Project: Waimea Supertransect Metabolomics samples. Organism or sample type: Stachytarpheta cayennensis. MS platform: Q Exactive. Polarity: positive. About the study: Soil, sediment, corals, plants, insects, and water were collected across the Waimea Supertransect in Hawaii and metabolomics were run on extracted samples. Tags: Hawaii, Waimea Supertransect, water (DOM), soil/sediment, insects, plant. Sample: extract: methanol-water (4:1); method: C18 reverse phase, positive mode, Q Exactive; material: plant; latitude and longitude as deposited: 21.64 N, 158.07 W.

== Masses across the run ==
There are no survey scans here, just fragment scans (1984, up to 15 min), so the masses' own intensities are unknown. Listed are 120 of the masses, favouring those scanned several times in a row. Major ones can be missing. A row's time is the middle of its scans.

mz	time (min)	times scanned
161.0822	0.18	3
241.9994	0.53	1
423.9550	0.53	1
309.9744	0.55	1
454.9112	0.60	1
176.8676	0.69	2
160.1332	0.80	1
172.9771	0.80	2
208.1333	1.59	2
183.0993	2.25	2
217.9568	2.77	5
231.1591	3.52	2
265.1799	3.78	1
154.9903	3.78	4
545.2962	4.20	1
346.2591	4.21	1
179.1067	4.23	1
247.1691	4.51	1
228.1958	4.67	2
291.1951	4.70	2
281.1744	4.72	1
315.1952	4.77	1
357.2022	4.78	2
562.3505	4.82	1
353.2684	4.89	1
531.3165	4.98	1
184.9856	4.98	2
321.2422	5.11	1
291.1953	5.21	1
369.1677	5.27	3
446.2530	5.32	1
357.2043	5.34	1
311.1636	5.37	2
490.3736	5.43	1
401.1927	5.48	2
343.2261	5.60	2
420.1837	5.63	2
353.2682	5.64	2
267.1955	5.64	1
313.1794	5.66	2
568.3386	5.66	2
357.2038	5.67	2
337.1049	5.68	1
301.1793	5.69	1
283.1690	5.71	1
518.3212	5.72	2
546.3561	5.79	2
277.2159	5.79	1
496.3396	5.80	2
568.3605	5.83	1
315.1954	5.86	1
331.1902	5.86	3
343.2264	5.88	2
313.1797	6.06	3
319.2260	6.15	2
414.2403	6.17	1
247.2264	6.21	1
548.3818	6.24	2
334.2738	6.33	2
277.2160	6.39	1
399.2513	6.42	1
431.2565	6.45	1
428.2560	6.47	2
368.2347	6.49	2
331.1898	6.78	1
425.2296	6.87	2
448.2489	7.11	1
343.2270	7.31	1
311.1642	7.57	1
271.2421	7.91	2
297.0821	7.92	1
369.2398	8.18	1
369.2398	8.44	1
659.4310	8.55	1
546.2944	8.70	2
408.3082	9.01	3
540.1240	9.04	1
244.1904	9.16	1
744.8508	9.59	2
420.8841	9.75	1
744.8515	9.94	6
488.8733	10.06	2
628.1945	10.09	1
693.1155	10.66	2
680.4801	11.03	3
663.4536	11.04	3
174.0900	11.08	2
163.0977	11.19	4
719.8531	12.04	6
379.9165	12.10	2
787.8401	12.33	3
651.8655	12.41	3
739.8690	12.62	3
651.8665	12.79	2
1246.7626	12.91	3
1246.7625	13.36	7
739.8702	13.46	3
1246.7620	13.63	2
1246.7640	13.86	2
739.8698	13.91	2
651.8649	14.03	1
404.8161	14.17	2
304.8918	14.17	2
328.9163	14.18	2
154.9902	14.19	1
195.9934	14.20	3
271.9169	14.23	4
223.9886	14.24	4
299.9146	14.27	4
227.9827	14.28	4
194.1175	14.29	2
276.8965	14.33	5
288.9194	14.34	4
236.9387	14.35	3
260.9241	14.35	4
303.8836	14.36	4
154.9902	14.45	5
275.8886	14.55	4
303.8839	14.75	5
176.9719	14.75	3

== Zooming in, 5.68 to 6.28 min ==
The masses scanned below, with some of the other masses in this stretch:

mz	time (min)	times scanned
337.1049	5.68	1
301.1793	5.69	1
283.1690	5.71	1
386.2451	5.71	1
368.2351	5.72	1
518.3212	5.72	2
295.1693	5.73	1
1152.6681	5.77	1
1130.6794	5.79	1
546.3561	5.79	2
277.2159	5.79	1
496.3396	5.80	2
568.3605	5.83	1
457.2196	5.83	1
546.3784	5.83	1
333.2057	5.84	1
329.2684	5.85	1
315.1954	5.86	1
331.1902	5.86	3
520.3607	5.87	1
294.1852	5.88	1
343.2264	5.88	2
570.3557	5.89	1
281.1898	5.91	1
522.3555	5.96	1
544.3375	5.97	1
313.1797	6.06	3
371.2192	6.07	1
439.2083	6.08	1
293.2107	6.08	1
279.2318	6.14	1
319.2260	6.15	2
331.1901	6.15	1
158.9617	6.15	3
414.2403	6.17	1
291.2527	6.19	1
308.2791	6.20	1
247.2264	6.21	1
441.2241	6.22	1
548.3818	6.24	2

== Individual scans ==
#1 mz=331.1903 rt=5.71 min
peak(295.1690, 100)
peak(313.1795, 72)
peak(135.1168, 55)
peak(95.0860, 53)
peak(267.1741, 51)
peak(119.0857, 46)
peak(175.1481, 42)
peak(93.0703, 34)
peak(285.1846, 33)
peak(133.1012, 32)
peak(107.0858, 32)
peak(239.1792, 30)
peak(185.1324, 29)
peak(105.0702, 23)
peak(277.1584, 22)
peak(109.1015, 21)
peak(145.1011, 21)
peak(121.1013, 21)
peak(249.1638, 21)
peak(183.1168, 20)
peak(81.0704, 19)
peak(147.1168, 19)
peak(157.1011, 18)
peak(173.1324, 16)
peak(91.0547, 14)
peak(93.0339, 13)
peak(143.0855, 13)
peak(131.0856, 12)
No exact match. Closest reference: Gitoxigenin, CC12CCC(O)CC1CCC1C2CCC2(C)C(C3=CC(=O)OC3)C(O)CC12O ([M+H-H2O]+ 373.2373), shifted by -42.0470 (-C3H6). That gives C20H27O4+. The link is tentative.
Peak formulas, by exact mass:
313.1795: C20H25O3+
295.1690: C20H23O2+
277.1584: C20H21O+
267.1741: C19H23O+
249.1638: C19H21+
185.1324: C14H17+
183.1168: C14H15+
173.1324: C13H17+
157.1011: C12H13+
147.1168: C11H15+
145.1011: C11H13+
143.0855: C11H11+
135.1168: C10H15+
133.1012: C10H13+
131.0856: C10H11+
121.1013: C9H13+
119.0857: C9H11+
109.1015: C8H13+
107.0858: C8H11+
105.0702: C8H9+
95.0860: C7H11+
93.0703: C7H9+
91.0547: C7H7+
81.0704: C6H9+

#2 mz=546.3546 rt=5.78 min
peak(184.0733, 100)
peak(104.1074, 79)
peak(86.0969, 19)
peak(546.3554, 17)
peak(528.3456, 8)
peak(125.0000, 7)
Lipid: LPC 20:3 (C28H52NO7P, [M+H]+).
Peak formulas, by exact mass:
546.3554: C28H53NO7P+ precursor
528.3456: C28H51NO6P+
184.0733: C5H15NO4P+
125.0000: C2H6O4P+
104.1074: C5H14NO+
86.0969: C5H12N+

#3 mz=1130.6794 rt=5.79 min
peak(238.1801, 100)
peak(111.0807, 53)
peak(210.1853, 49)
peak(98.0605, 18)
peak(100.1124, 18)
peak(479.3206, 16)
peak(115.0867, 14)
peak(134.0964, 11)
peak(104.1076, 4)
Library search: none. No formula scored well. Low-mass fragments fit 134.0964 C9H12N+, 115.0867 C5H11N2O+, 111.0807 C7H11O+, 100.1124 C6H14N+, 98.0605 C5H8NO+.

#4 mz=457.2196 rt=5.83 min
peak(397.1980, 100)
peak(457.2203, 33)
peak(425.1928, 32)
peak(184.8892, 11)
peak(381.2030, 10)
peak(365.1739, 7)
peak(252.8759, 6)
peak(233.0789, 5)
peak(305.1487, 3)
Best ion formula, uncertain: C24H34NaO7+.
Possible structures for C24H34O7 [M+Na]+ (probability):
Nigakilactone C, COC1=CC(C)C2CC3OC(=O)CC4C(C)C(OC)C(OC(C)=O)C(C2(C)C1=O)C34C 0.38
COC(=O)C=C1CCC2C(C(=O)CC3C2(C)CCC(OC(C)=O)C3(C)C(=O)OC)C1C 0.03
not listed 0.59
Peak formulas, by exact mass:
457.2203: C24H34NaO7+ precursor
425.1928: C23H30NaO6+
397.1980: C22H30NaO5+
381.2030: C22H30NaO4+
233.0789: C11H14NaO4+

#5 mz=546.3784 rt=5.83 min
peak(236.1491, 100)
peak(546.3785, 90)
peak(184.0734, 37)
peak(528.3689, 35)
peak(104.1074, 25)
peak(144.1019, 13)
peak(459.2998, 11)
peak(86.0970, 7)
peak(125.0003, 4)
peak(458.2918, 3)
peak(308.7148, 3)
lyso-DGTS or lyso-DGTA betaine lipid; LDGTS 22:6; C32H51NO6; [M+H]+.
Peak formulas, by exact mass:
546.3785: C32H52NO6+ precursor
528.3689: C32H50NO5+
459.2998: C27H41NO5+•
236.1491: C10H22NO5+
144.1019: C7H14NO2+

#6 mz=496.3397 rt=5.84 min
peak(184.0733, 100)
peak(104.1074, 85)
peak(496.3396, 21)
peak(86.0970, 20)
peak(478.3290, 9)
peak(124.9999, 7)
[M+H]+ of LPC 16:0, C24H50NO7P (rule-based lipid annotation).
Peak formulas, by exact mass:
496.3396: C24H51NO7P+ precursor
478.3290: C24H49NO6P+
184.0733: C5H15NO4P+
124.9999: C2H6O4P+
104.1074: C5H14NO+
86.0970: C5H12N+

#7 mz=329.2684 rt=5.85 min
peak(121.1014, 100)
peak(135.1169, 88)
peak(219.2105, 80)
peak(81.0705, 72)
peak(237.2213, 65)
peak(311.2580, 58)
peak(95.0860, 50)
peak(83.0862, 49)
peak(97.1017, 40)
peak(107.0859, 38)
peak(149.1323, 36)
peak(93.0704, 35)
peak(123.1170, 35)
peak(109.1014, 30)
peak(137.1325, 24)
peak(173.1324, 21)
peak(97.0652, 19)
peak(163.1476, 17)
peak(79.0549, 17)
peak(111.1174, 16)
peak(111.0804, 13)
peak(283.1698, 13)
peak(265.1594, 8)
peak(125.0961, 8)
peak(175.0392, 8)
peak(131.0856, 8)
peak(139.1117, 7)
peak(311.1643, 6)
Ion formula C19H37O4+; adduct and structure open.
Peak formulas, by exact mass:
311.2580: C19H35O3+
237.2213: C16H29O+
219.2105: C16H27+
173.1324: C13H17+
163.1476: C12H19+
149.1323: C11H17+
139.1117: C9H15O+
137.1325: C10H17+
135.1169: C10H15+
131.0856: C10H11+
125.0961: C8H13O+
123.1170: C9H15+
121.1014: C9H13+
111.1174: C8H15+
111.0804: C7H11O+
109.1014: C8H13+
107.0859: C8H11+
97.1017: C7H13+
97.0652: C6H9O+
95.0860: C7H11+
93.0704: C7H9+
83.0862: C6H11+
81.0705: C6H9+
79.0549: C6H7+

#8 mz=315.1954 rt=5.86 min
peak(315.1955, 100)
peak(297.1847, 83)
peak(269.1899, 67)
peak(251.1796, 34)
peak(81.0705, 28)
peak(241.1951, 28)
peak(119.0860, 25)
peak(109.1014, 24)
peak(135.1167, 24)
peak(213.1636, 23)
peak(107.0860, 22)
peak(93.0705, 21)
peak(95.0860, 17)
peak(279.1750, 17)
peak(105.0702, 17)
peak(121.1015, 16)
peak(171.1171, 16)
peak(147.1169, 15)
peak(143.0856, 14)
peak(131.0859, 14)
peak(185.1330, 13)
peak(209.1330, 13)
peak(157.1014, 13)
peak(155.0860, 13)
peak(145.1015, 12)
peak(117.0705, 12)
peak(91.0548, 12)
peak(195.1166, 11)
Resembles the [M+H-H2O]+ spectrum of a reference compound (CC1CCC2(C)C(CO)=CCCC2C1(C)CCC(=CC(=O)O)CO, m/z 319.2268); the precursor differs by -H4. Ion formula C20H27O3+. Treat the relationship as a lead only.
Peak formulas, by exact mass:
315.1955: C20H27O3+ precursor
297.1847: C20H25O2+
279.1750: C20H23O+
269.1899: C19H25O+
251.1796: C19H23+
195.1166: C15H15+
185.1330: C14H17+
171.1171: C13H15+
157.1014: C12H13+
155.0860: C12H11+
147.1169: C11H15+
145.1015: C11H13+
143.0856: C11H11+
135.1167: C10H15+
131.0859: C10H11+
121.1015: C9H13+
119.0860: C9H11+
117.0705: C9H9+
109.1014: C8H13+
107.0860: C8H11+
105.0702: C8H9+
95.0860: C7H11+
93.0705: C7H9+
91.0548: C7H7+
81.0705: C6H9+

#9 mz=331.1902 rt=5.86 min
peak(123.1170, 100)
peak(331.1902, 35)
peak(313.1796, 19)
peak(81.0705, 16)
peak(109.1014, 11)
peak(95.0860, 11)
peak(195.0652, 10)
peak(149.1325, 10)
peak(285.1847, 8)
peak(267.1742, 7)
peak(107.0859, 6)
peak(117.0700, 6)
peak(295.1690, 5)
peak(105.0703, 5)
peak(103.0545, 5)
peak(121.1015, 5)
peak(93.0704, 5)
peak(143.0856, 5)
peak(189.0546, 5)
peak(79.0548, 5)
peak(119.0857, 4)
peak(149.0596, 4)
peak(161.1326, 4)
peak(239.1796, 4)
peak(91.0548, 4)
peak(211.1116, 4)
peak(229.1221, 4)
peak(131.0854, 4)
Ion formula C20H27O4+; adduct and structure open.
Peak formulas, by exact mass:
331.1902: C20H27O4+ precursor
313.1796: C20H25O3+
295.1690: C20H23O2+
285.1847: C19H25O2+
267.1742: C19H23O+
239.1796: C18H23+
195.0652: C10H11O4+
189.0546: C11H9O3+
161.1326: C12H17+
149.1325: C11H17+
149.0596: C9H9O2+
143.0856: C11H11+
123.1170: C9H15+
121.1015: C9H13+
119.0857: C9H11+
117.0700: C9H9+
109.1014: C8H13+
107.0859: C8H11+
105.0703: C8H9+
103.0545: C8H7+
95.0860: C7H11+
93.0704: C7H9+
91.0548: C7H7+
81.0705: C6H9+
79.0548: C6H7+

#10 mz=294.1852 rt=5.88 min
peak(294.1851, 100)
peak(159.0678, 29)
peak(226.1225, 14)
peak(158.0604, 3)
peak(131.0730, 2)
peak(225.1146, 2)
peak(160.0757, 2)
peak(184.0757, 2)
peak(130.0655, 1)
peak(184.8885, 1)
C20H24NO+; most likely C20H23NO as [M+H]+. No structure assigned.
Peak formulas, by exact mass:
294.1851: C20H24NO+ precursor
226.1225: C15H16NO+
184.0757: C12H10NO+
160.0757: C10H10NO+
159.0678: C10H9NO+•
158.0604: C10H8NO+
130.0655: C9H8N+

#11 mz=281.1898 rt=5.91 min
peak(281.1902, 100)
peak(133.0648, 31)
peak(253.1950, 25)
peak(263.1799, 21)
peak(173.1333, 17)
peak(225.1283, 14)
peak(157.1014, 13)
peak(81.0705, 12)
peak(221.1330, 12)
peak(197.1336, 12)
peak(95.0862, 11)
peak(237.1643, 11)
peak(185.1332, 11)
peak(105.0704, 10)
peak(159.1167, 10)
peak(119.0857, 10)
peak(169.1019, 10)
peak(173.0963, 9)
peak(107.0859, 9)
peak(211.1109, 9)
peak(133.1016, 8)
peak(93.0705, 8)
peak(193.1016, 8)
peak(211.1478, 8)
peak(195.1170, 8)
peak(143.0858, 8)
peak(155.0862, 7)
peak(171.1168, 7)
Ion formula C20H25O+; adduct and structure open.
Peak formulas, by exact mass:
281.1902: C20H25O+ precursor
263.1799: C20H23+
253.1950: C19H25+
237.1643: C18H21+
225.1283: C16H17O+
221.1330: C17H17+
211.1478: C16H19+
197.1336: C15H17+
195.1170: C15H15+
193.1016: C15H13+
185.1332: C14H17+
173.1333: C13H17+
173.0963: C12H13O+
171.1168: C13H15+
169.1019: C13H13+
159.1167: C12H15+
157.1014: C12H13+
155.0862: C12H11+
143.0858: C11H11+
133.1016: C10H13+
133.0648: C9H9O+
119.0857: C9H11+
107.0859: C8H11+
105.0704: C8H9+
95.0862: C7H11+
93.0705: C7H9+
81.0705: C6H9+

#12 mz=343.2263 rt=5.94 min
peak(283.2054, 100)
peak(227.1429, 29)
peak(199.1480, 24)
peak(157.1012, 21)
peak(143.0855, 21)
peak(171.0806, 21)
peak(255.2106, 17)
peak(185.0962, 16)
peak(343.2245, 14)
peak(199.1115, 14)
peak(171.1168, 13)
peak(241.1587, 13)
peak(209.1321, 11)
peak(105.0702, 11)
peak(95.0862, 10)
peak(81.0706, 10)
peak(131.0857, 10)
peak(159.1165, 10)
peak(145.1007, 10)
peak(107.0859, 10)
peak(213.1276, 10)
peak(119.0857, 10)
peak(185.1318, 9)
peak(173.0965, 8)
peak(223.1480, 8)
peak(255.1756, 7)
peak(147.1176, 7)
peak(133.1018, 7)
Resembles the [M+H-2H2O]+ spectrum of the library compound (CC(=O)OCC(=CC(=O)O)CCC1C(C=O)=CC(O)C2C(C)(C)CCCC12C, m/z 357.2060); the precursor differs by +H2 -O. That gives C22H31O3+. Treat the relationship as a lead only.
Peak formulas, by exact mass:
343.2245: C22H31O3+ precursor
283.2054: C20H27O+
255.2106: C19H27+
241.1587: C17H21O+
227.1429: C16H19O+
223.1480: C17H19+
213.1276: C15H17O+
209.1321: C16H17+
199.1480: C15H19+
199.1115: C14H15O+
185.0962: C13H13O+
173.0965: C12H13O+
171.1168: C13H15+
157.1012: C12H13+
147.1176: C11H15+
143.0855: C11H11+
119.0857: C9H11+
107.0859: C8H11+
105.0702: C8H9+
95.0862: C7H11+

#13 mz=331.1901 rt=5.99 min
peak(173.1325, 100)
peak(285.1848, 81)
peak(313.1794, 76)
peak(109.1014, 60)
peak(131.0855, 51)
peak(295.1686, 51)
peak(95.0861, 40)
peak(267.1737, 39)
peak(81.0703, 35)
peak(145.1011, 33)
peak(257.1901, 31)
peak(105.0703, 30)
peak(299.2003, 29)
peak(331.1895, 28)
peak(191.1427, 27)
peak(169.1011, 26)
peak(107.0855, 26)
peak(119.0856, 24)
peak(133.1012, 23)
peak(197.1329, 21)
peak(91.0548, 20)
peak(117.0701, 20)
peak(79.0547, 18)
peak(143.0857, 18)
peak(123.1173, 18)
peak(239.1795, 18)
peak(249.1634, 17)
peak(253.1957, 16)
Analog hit: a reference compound | CC1(C(=O)O)CCCC2(C)C1CCC13CC(CCC21)C1(CO)OC31 | [M+H-H2O]+ | delta +13.9793 | +O -H2. That gives C20H27O4+. The formula is firmer than the structure.
Peak formulas, by exact mass:
331.1895: C20H27O4+ precursor
313.1794: C20H25O3+
295.1686: C20H23O2+
285.1848: C19H25O2+
267.1737: C19H23O+
257.1901: C18H25O+
253.1957: C19H25+
197.1329: C15H17+
173.1325: C13H17+
169.1011: C13H13+
145.1011: C11H13+
143.0857: C11H11+
133.1012: C10H13+
131.0855: C10H11+
119.0856: C9H11+
117.0701: C9H9+
109.1014: C8H13+
107.0855: C8H11+
105.0703: C8H9+
95.0861: C7H11+
91.0548: C7H7+
81.0703: C6H9+
79.0547: C6H7+

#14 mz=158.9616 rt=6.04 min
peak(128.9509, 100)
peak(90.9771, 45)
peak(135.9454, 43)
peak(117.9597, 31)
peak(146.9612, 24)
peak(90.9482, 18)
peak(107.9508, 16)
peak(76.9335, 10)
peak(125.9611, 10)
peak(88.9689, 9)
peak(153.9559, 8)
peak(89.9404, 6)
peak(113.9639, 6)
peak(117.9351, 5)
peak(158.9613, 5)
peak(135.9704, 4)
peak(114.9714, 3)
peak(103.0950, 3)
Likely salt cluster ion.

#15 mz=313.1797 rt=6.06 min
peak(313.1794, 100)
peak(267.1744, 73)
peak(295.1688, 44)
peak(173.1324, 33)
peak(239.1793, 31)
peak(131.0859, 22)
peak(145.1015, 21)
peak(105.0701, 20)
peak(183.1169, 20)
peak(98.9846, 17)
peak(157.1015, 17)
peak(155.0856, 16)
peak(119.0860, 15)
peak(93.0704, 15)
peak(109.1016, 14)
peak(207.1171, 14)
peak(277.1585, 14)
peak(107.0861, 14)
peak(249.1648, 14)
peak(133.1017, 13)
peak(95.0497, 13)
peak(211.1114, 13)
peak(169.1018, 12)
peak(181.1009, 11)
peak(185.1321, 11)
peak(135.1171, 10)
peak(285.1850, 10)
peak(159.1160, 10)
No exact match. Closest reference: a known compound, CC1(C(=O)O)CCCC2(C)C1CCC13CC(CCC21)C1(CO)OC31 ([M+H-H2O]+ 317.2111), shifted by -4.0313 (-H4). That gives C20H25O3+. The scaffold is a hypothesis.
Peak formulas, by exact mass:
313.1794: C20H25O3+ precursor
295.1688: C20H23O2+
277.1585: C20H21O+
267.1744: C19H23O+
249.1648: C19H21+
239.1793: C18H23+
207.1171: C16H15+
185.1321: C14H17+
183.1169: C14H15+
181.1009: C14H13+
173.1324: C13H17+
169.1018: C13H13+
157.1015: C12H13+
155.0856: C12H11+
145.1015: C11H13+
135.1171: C10H15+
133.1017: C10H13+
131.0859: C10H11+
119.0860: C9H11+
109.1016: C8H13+
107.0861: C8H11+
105.0701: C8H9+
93.0704: C7H9+

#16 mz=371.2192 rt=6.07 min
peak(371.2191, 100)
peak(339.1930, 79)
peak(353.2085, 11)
Ion formula C21H32NaO4+; adduct and structure open.
Peak formulas, by exact mass:
371.2191: C21H32NaO4+ precursor
353.2085: C21H30NaO3+
339.1930: C20H28NaO3+

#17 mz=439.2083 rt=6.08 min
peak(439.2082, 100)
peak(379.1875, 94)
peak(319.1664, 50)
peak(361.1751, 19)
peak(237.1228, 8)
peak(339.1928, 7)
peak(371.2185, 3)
C24H32NaO6+; most likely C24H32O6 as [M+Na]+. No structure assigned.
Peak formulas, by exact mass:
439.2082: C24H32NaO6+ precursor
379.1875: C22H28NaO4+
339.1928: C20H28NaO3+
319.1664: C20H24NaO2+

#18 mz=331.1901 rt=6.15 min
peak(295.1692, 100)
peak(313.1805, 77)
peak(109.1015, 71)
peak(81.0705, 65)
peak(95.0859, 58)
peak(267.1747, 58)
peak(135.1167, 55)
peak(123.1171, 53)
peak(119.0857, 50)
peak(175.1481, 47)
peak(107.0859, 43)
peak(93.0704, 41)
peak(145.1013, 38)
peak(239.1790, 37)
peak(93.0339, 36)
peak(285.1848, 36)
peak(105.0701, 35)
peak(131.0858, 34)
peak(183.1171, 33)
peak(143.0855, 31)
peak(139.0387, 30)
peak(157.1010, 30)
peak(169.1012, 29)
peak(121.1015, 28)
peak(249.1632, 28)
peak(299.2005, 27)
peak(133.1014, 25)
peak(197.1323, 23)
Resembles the [M+H-H2O]+ spectrum of Gitoxigenin (CC12CCC(O)CC1CCC1C2CCC2(C)C(C3=CC(=O)OC3)C(O)CC12O, m/z 373.2373); the precursor differs by -C3H6. That gives C20H27O4+. The scaffold is a hypothesis.
Peak formulas, by exact mass:
313.1805: C20H25O3+
295.1692: C20H23O2+
267.1747: C19H23O+
249.1632: C19H21+
197.1323: C15H17+
183.1171: C14H15+
169.1012: C13H13+
157.1010: C12H13+
145.1013: C11H13+
143.0855: C11H11+
135.1167: C10H15+
133.1014: C10H13+
131.0858: C10H11+
121.1015: C9H13+
119.0857: C9H11+
109.1015: C8H13+
107.0859: C8H11+
105.0701: C8H9+
95.0859: C7H11+
93.0704: C7H9+
81.0705: C6H9+

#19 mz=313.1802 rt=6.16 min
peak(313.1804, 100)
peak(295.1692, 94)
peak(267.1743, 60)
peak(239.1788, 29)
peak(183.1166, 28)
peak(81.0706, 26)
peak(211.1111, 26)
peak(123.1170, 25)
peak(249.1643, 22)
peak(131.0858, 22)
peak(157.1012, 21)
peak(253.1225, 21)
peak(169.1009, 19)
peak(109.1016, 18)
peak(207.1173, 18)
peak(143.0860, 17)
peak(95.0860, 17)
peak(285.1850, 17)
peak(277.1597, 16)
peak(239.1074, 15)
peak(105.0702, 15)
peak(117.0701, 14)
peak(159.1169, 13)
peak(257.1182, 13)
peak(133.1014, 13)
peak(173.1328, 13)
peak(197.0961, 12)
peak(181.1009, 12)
Ion formula C20H25O3+; adduct and structure open.
Peak formulas, by exact mass:
313.1804: C20H25O3+ precursor
295.1692: C20H23O2+
285.1850: C19H25O2+
277.1597: C20H21O+
267.1743: C19H23O+
257.1182: C16H17O3+
253.1225: C17H17O2+
249.1643: C19H21+
239.1788: C18H23+
239.1074: C16H15O2+
207.1173: C16H15+
197.0961: C14H13O+
183.1166: C14H15+
181.1009: C14H13+
173.1328: C13H17+
169.1009: C13H13+
159.1169: C12H15+
157.1012: C12H13+
143.0860: C11H11+
133.1014: C10H13+
131.0858: C10H11+
123.1170: C9H15+
117.0701: C9H9+
109.1016: C8H13+
105.0702: C8H9+
95.0860: C7H11+
81.0706: C6H9+

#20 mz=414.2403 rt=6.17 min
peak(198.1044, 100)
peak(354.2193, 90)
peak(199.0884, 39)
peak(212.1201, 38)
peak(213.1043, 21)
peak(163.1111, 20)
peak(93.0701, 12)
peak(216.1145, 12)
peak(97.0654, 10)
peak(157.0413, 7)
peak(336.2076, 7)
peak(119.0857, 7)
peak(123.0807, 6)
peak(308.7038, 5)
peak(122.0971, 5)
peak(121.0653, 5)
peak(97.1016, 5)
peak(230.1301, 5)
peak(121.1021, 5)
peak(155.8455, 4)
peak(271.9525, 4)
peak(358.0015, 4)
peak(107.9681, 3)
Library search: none. Formula candidates: C21H37NO5P+ 0.45. Precursor loses C2H4O2 to 354.2193. Low-mass fragments fit 123.0807 C8H11O+, 119.0857 C9H11+, 97.0654 C6H9O+, 93.0701 C7H9+.

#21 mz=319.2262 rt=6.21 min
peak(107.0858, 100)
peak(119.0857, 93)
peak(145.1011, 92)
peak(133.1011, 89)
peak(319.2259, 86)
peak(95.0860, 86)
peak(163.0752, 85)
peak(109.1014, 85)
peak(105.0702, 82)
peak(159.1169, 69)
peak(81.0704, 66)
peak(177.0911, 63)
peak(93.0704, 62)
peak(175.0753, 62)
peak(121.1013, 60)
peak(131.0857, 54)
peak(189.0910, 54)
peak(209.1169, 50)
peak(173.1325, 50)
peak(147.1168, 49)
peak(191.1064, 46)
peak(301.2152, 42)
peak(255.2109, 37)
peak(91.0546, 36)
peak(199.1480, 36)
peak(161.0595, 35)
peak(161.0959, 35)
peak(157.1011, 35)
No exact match. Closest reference: Agatholal, C=C1CCC2C(C)(C=O)CCCC2(C)C1CCC(C)=CCO ([M+H-H2O]+ 287.2369), shifted by +31.9898 (+O2). Ion formula C20H31O3+. The link is tentative.
Peak formulas, by exact mass:
319.2259: C20H31O3+ precursor
199.1480: C15H19+
191.1064: C12H15O2+
189.0910: C12H13O2+
177.0911: C11H13O2+
175.0753: C11H11O2+
173.1325: C13H17+
163.0752: C10H11O2+
161.0595: C10H9O2+
159.1169: C12H15+
157.1011: C12H13+
147.1168: C11H15+
145.1011: C11H13+
133.1011: C10H13+
131.0857: C10H11+
121.1013: C9H13+
119.0857: C9H11+
109.1014: C8H13+
107.0858: C8H11+
105.0702: C8H9+
95.0860: C7H11+
93.0704: C7H9+
91.0546: C7H7+
81.0704: C6H9+

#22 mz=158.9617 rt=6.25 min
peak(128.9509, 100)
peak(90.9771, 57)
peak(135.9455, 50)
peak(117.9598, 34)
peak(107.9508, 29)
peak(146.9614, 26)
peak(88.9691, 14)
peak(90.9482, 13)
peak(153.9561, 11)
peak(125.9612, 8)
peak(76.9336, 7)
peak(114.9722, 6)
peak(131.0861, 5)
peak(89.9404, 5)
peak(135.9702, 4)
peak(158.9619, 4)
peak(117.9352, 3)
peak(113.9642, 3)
Likely salt cluster ion.

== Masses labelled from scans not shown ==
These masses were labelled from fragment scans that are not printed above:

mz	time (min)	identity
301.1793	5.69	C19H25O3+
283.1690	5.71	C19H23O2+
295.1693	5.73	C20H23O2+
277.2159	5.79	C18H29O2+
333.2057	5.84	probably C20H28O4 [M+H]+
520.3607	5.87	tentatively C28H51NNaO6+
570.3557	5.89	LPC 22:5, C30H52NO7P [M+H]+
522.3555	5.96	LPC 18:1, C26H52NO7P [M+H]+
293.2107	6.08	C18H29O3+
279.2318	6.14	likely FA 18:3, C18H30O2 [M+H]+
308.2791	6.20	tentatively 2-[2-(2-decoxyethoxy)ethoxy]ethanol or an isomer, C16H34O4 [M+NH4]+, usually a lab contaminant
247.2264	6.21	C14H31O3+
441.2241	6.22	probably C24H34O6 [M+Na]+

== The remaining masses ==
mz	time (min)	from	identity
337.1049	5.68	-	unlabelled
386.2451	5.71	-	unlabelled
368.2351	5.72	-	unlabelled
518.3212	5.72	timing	probably [M+Na]+ of the molecule that gives 496.3396 (LPC 16:0)
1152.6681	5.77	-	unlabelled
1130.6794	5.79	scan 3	unlabelled
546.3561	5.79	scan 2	LPC 20:3, C28H52NO7P [M+H]+
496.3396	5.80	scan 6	LPC 16:0, C24H50NO7P [M+H]+
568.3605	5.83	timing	probably [M+Na]+ of the molecule that gives 546.3784 (LDGTS 22:6)
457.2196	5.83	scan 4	tentatively C24H34NaO7+
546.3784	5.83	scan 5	LDGTS 22:6, C32H51NO6 [M+H]+
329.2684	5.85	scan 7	C19H37O4+
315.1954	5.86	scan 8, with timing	probably [M+H-H2O]+ of the molecule that gives 333.2057 (C20H28O4)
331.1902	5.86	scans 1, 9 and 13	C20H27O4+
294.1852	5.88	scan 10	probably C20H23NO [M+H]+
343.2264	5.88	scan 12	C22H31O3+
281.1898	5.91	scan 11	C20H25O+
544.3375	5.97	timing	probably [M+Na]+ of the molecule that gives 522.3555 (LPC 18:1)
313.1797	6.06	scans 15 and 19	C20H25O3+
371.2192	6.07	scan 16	C21H32NaO4+
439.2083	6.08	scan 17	probably C24H32O6 [M+Na]+
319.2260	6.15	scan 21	C20H31O3+
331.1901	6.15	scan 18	C20H27O4+
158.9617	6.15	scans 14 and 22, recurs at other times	probably a salt cluster ion (perhaps background, or a peak's tail)
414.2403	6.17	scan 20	unlabelled
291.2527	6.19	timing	probably [M+H]+ of the molecule that gives 308.2791 (tentatively 2-[2-(2-decoxyethoxy)ethoxy]ethanol or an isomer), usually a lab contaminant
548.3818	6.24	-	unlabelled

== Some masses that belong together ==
- At 5.80 min, 2 masses probably come from one molecule, LPC 16:0 (C24H50NO7P): 496.3396 [M+H]+ and 518.3212 [M+Na]+.
- At 5.83 min, 2 masses probably come from one molecule, LDGTS 22:6 (C32H51NO6): 546.3784 [M+H]+ and 568.3605 [M+Na]+.
- At 5.84 min, 2 masses probably come from one molecule, C20H28O4: 333.2057 [M+H]+ and 315.1954 [M+H-H2O]+.
- At 5.96 min, 2 masses probably come from one molecule, LPC 18:1 (C26H52NO7P): 522.3555 [M+H]+ and 544.3375 [M+Na]+.
- At 6.20 min, 2 masses probably come from one molecule, tentatively 2-[2-(2-decoxyethoxy)ethoxy]ethanol or an isomer (C16H34O4), usually a lab contaminant: 308.2791 [M+NH4]+ and 291.2527 [M+H]+.